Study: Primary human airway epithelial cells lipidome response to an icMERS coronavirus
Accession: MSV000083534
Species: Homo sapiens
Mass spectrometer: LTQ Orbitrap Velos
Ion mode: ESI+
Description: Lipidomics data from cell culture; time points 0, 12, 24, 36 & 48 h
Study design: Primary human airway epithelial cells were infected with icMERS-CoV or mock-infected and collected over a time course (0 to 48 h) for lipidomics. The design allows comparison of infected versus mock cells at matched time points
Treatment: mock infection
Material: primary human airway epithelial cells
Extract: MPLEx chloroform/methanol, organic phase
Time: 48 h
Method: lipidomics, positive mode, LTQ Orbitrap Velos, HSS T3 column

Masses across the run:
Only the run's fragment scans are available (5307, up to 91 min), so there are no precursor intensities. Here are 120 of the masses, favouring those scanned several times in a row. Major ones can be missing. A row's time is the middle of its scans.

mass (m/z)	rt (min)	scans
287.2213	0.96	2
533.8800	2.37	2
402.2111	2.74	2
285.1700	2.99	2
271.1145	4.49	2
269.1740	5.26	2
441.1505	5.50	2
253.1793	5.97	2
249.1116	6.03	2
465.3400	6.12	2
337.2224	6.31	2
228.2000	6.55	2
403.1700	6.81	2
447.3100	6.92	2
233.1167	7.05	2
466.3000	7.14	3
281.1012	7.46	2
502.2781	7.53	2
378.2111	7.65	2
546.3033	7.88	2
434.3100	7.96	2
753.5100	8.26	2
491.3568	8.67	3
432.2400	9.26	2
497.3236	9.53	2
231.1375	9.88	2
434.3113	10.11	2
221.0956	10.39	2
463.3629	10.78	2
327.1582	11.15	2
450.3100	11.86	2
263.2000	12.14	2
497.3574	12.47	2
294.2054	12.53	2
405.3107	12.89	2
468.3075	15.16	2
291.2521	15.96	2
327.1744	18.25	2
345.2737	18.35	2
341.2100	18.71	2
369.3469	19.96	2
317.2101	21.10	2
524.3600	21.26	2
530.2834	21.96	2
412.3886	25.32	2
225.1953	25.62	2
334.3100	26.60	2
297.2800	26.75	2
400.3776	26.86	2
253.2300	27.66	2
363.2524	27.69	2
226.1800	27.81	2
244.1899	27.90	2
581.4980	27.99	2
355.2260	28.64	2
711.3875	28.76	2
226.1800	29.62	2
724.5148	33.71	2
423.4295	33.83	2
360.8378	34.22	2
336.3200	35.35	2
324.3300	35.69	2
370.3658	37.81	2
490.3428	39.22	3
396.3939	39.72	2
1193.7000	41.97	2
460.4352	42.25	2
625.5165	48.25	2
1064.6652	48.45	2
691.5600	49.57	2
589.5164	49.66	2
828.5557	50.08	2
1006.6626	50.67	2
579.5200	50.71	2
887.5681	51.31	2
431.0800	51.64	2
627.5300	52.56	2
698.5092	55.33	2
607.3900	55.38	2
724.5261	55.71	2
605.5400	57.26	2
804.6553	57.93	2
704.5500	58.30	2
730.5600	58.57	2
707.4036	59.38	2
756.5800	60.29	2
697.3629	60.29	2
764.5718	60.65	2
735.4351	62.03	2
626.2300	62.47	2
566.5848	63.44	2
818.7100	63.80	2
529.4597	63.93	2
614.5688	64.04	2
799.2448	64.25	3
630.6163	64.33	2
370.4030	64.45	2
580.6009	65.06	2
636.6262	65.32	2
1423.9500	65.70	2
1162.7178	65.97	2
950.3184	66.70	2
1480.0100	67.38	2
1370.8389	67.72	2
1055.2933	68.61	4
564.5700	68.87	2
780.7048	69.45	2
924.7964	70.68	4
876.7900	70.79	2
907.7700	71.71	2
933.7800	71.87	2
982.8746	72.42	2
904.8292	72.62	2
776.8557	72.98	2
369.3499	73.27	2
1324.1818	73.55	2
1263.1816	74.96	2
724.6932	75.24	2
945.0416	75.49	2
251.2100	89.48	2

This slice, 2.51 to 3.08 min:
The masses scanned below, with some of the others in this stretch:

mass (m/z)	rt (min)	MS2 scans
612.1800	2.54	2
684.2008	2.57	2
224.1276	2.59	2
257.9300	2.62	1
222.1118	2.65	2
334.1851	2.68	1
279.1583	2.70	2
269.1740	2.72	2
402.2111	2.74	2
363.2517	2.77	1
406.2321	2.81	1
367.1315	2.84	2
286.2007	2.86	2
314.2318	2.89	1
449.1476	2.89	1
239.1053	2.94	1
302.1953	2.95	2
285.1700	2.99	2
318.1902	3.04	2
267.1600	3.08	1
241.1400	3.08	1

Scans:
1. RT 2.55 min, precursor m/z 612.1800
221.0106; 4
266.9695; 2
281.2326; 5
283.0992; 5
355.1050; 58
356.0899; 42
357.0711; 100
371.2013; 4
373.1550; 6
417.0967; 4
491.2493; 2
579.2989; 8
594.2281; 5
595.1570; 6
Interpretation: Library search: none. Candidate ion formulas, none certain: C29H30N3O12+ 0.47.

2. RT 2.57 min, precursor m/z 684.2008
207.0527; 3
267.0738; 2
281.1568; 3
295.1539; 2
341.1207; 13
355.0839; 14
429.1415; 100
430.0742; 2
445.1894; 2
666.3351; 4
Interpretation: Reads as siloxane background ion. A better scan would help confirm this. (p = 0.93)

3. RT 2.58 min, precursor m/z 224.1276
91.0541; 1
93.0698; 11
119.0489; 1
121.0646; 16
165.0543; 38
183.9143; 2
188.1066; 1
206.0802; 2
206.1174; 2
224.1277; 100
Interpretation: Ion formula C12H18NO3+; adduct and structure open. (p = 1.00).
Peak formulas, by exact mass: 93.0698: C7H9+; 121.0646: C8H9O+; 165.0543: C9H9O3+ (loss of C3H9N); 206.1174: C12H16NO2+ (loss of H2O); 224.1277: precursor

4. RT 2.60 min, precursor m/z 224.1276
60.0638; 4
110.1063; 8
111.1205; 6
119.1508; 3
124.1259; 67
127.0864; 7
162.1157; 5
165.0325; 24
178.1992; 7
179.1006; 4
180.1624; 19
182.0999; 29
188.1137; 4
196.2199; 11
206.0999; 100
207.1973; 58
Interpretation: Ion formula C12H18NO3+; adduct and structure open. A better scan would help confirm this. Some main peaks are unassigned, so the spectrum may be mixed.

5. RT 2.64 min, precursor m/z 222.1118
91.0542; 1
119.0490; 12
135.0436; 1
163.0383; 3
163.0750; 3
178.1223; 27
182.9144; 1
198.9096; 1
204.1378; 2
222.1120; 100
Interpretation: Ion formula C12H16NO3+; adduct and structure open. (p = 1.00).
Peak formulas, by exact mass: 91.0542: C7H7+; 119.0490: C8H7O+; 135.0436: C8H7O2+ (loss of C4H9NO); 163.0383: C9H7O3+ (loss of C3H9N); 163.0750: C10H11O2+ (loss of C2H5NO); 178.1223: C11H16NO+ (loss of CO2); 222.1120: precursor

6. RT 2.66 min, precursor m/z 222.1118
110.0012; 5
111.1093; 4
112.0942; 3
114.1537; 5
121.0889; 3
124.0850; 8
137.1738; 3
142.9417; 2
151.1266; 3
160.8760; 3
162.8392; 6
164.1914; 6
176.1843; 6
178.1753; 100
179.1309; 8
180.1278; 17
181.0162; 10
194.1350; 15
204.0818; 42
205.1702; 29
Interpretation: Ion formula C12H16NO3+; adduct and structure open. A better scan would help confirm this. Some main peaks are unassigned, so the spectrum may be mixed.

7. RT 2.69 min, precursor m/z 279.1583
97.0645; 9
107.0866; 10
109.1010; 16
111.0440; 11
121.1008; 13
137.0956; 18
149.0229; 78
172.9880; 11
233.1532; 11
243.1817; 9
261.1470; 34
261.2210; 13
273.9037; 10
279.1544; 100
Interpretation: C16H23O4+; most likely C16H22O4 as [M+H]+. No structure assigned. (p = 0.82). Likely class: Benzene and substituted derivatives.
Peak formulas, by exact mass: 97.0645: C6H9O+; 109.1010: C8H13+; 111.0440: C6H7O2+; 121.1008: C9H13+; 137.0956: C9H13O+; 149.0229: C8H5O3+; 233.1532: C15H21O2+ (loss of CH2O2); 261.1470: C16H21O3+ (loss of H2O)

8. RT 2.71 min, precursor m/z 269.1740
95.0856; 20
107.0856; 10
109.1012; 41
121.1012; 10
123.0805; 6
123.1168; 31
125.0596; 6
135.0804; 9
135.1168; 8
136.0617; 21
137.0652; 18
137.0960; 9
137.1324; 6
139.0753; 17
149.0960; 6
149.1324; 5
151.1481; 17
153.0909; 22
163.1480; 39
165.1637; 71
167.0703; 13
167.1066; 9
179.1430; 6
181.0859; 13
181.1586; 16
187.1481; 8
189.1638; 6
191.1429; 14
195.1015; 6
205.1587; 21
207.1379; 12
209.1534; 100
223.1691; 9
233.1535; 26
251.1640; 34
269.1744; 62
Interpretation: Ion formula C15H25O4+; adduct and structure open. (p = 0.99).
Peak formulas, by exact mass: 95.0856: C7H11+; 107.0856: C8H11+; 109.1012: C8H13+; 121.1012: C9H13+; 123.0805: C8H11O+; 123.1168: C9H15+; 125.0596: C7H9O2+; 135.0804: C9H11O+; 135.1168: C10H15+; 137.0960: C9H13O+; 137.1324: C10H17+; 139.0753: C8H11O2+; 149.0960: C10H13O+; 149.1324: C11H17+; 151.1481: C11H19+; 153.0909: C9H13O2+; 163.1480: C12H19+; 165.1637: C12H21+; 167.0703: C9H11O3+; 167.1066: C10H15O2+; 179.1430: C12H19O+ (loss of C3H6O3); 181.0859: C10H13O3+ (loss of C5H12O); 181.1586: C12H21O+ (loss of C3H4O3); 187.1481: C14H19+; 189.1638: C14H21+ (loss of CH4O4); 191.1429: C13H19O+ (loss of C2H6O3); 195.1015: C11H15O3+ (loss of C4H10O); 205.1587: C14H21O+ (loss of CH2O2 + H2O); 207.1379: C13H19O2+ (loss of C2H6O2); 209.1534: C13H21O2+ (loss of C2H4O2); 223.1691: C14H23O2+ (loss of CH2O2); 233.1535: C15H21O2+ (loss of 2 H2O); 251.1640: C15H23O3+ (loss of H2O); 269.1744: precursor

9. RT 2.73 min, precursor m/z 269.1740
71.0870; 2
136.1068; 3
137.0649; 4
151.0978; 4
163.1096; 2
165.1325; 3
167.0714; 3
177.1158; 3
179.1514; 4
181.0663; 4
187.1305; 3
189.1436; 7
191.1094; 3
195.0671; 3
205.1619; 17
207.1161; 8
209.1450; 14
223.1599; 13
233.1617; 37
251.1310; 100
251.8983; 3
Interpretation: Ion formula C15H25O4+; adduct and structure open. A better scan would help confirm this. Some main peaks are unassigned, so the spectrum may be mixed.

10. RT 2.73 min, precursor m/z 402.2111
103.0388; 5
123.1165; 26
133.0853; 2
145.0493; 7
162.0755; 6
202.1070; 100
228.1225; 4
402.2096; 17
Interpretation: C19H32NO8+; most likely C19H31NO8 as [M+H]+. No structure assigned. (p = 0.97). Likely class: Carboxylic acids and derivatives.
Possible structures for C19H31NO8 [M+H]+ (probability): CC1(C)CC(OC(=O)CCC(=O)O)CC(C)(C)N1CCOC(=O)CCC(=O)O (in silico) (0.22); other (0.78)
Peak formulas, by exact mass: 103.0388: C4H7O3+; 123.1165: C9H15+; 145.0493: C6H9O4+; 162.0755: C6H12NO4+; 202.1070: C9H16NO4+; 228.1225: C11H18NO4+; 402.2096: precursor

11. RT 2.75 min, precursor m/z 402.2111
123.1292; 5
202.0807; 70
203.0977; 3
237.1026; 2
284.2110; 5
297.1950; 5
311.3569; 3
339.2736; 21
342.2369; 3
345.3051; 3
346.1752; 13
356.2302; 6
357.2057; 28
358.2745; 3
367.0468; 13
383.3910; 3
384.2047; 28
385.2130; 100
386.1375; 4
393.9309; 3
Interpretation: Ion formula C19H32NO8+; adduct and structure open. A better scan would help confirm this. Some main peaks are unassigned, so the spectrum may be mixed.

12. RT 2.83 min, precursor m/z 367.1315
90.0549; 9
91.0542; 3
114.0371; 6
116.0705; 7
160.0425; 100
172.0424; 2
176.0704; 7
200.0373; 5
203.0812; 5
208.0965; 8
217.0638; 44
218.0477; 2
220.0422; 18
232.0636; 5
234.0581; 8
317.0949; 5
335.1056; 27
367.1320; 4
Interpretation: C17H23N2O5S+; most likely C17H22N2O5S as [M+H]+. No structure assigned. (p = 0.98). Likely class: Carboxylic acids and derivatives.
Possible structures for C17H22N2O5S [M+H]+ (probability): COC(=O)C(NC(=O)Cc1ccccc1)C1NC(C(=O)O)C(C)(C)S1 (0.56); other (0.44)
Peak formulas, by exact mass: 90.0549: C3H8NO2+; 114.0371: C5H8NS+; 116.0705: C5H10NO2+; 160.0425: C6H10NO2S+; 176.0704: C10H10NO2+; 200.0373: C8H10NO3S+; 203.0812: C11H11N2O2+; 208.0965: C11H14NO3+; 220.0422: C11H10NO2S+; 232.0636: C9H14NO4S+; 234.0581: C12H12NO2S+; 317.0949: C16H17N2O3S+; 335.1056: C16H19N2O4S+ (loss of CH4O); 367.1320: precursor

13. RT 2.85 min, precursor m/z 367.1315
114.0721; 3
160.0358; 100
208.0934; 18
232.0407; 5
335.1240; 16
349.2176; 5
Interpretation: [M+H]+ of C17H22N2O5S; best candidate, uncertain: COC(=O)C(NC(=O)Cc1ccccc1)C1NC(C(=O)O)C(C)(C)S1. A better scan would help confirm this. (p = 0.67).
Possible structures for C17H22N2O5S [M+H]+ (probability): COC(=O)C(NC(=O)Cc1ccccc1)C1NC(C(=O)O)C(C)(C)S1 (0.67); other (0.33)

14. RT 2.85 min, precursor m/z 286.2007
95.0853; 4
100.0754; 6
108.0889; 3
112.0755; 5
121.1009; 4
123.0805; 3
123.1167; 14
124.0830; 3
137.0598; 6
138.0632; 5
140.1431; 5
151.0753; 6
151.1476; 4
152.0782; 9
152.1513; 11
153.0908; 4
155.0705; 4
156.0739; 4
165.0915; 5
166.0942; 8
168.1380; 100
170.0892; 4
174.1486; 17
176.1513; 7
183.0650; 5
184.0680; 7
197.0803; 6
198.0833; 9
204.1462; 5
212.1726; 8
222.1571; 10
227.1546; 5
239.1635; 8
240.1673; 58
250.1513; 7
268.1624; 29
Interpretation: Best ion formula, uncertain: C15H28NO4+. A better scan would help confirm this. (p = 0.80).
Peak formulas, by exact mass: 100.0754: C5H10NO+; 112.0755: C6H10NO+; 123.1167: C9H15+; 137.0598: C8H9O2+; 140.1431: C9H18N+; 151.0753: C9H11O2+; 151.1476: C11H19+; 155.0705: C8H11O3+; 168.1380: C10H18NO+; 174.1486: C9H20NO2+; 239.1635: C14H23O3+ (loss of CH5NO)

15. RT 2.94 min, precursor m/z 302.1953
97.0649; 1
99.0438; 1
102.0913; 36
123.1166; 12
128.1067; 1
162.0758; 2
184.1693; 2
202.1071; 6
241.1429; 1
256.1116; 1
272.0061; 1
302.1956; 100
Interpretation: [M+H]+ of C15H27NO5; a weak lead is CC1(C)CC(OC(=O)CCC(=O)O)CC(C)(C)N1CCO or something close to it. (p = 0.50).
Peak formulas, by exact mass: 99.0438: C5H7O2+; 102.0913: C5H12NO+; 123.1166: C9H15+; 128.1067: C7H14NO+; 162.0758: C6H12NO4+; 184.1693: C11H22NO+; 202.1071: C9H16NO4+; 302.1956: precursor

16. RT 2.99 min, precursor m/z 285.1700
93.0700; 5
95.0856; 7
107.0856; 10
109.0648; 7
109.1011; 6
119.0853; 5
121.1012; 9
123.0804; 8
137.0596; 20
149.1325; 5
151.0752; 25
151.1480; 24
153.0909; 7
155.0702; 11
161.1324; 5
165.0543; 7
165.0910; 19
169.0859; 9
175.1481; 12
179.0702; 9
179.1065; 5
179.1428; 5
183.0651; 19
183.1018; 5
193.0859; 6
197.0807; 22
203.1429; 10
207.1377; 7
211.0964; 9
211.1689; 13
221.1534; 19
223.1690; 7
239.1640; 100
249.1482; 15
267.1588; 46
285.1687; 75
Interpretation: C15H25O5+; most likely C15H24O5 as [M+H]+. No structure assigned. (p = 0.95).
Peak formulas, by exact mass: 93.0700: C7H9+; 95.0856: C7H11+; 107.0856: C8H11+; 109.0648: C7H9O+; 109.1011: C8H13+; 119.0853: C9H11+; 121.1012: C9H13+; 123.0804: C8H11O+; 137.0596: C8H9O2+; 149.1325: C11H17+; 151.0752: C9H11O2+; 151.1480: C11H19+; 153.0909: C9H13O2+; 155.0702: C8H11O3+; 161.1324: C12H17+; 165.0910: C10H13O2+; 169.0859: C9H13O3+; 175.1481: C13H19+; 179.1065: C11H15O2+; 179.1428: C12H19O+; 183.0651: C9H11O4+; 183.1018: C10H15O3+; 197.0807: C10H13O4+ (loss of C5H12O); 203.1429: C14H19O+; 207.1377: C13H19O2+ (loss of C2H6O3); 211.0964: C11H15O4+ (loss of C4H10O); 211.1689: C13H23O2+ (loss of C2H2O3); 221.1534: C14H21O2+ (loss of CH2O2 + H2O); 223.1690: C14H23O2+ (loss of CH2O3); 239.1640: C14H23O3+ (loss of CH2O2); 249.1482: C15H21O3+ (loss of 2 H2O); 267.1588: C15H23O4+ (loss of H2O); 285.1687: precursor

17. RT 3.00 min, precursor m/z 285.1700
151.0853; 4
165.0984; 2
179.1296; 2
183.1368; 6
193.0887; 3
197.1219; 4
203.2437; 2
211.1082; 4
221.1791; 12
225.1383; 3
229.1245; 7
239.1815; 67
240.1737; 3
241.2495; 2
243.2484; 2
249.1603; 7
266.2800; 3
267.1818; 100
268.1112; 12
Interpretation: Ion formula C15H25O5+; adduct and structure open. A better scan would help confirm this. Some main peaks are unassigned, so the spectrum may be mixed.

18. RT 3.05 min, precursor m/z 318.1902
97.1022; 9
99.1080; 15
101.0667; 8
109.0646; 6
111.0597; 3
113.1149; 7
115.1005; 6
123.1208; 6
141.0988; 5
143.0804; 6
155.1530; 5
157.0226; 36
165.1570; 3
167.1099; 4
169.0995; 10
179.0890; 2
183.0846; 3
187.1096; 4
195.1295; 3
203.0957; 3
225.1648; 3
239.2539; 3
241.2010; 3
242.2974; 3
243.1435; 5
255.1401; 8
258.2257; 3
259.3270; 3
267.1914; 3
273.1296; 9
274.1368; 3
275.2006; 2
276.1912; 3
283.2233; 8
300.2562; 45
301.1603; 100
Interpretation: Ion formula C15H28NO6+; adduct and structure open. A better scan would help confirm this.

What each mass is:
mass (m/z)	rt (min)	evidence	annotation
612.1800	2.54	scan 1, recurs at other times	unlabelled (perhaps background, or a peak's tail)
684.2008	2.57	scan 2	probably a siloxane background ion
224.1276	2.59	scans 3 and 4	C12H18NO3+
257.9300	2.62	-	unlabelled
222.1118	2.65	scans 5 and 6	C12H16NO3+
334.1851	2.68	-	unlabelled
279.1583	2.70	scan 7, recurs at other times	probably C16H22O4 [M+H]+ (perhaps background, or a peak's tail)
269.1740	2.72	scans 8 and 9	C15H25O4+
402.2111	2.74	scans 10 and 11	probably C19H31NO8 [M+H]+
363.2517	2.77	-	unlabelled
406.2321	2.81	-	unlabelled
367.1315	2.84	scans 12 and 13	tentatively COC(=O)C(NC(=O)Cc1ccccc1)C1NC(C(=O)O)C(C)(C)S1, C17H22N2O5S [M+H]+
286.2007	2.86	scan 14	tentatively C15H28NO4+
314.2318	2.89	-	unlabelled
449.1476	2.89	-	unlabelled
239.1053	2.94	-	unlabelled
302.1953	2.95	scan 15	tentatively CC1(C)CC(OC(=O)CCC(=O)O)CC(C)(C)N1CCO or an isomer, C15H27NO5 [M+H]+, usually a lab contaminant
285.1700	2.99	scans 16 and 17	probably C15H24O5 [M+H]+
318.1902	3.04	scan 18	probably C15H28NO6+
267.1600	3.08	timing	probably [M+H-H2O]+ of the molecule that gives 285.1700 (C15H24O5)
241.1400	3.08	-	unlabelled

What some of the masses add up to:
- At 2.99 min, 2 masses probably come from one molecule, C15H24O5: 285.1700 [M+H]+ and 267.1600 [M+H-H2O]+.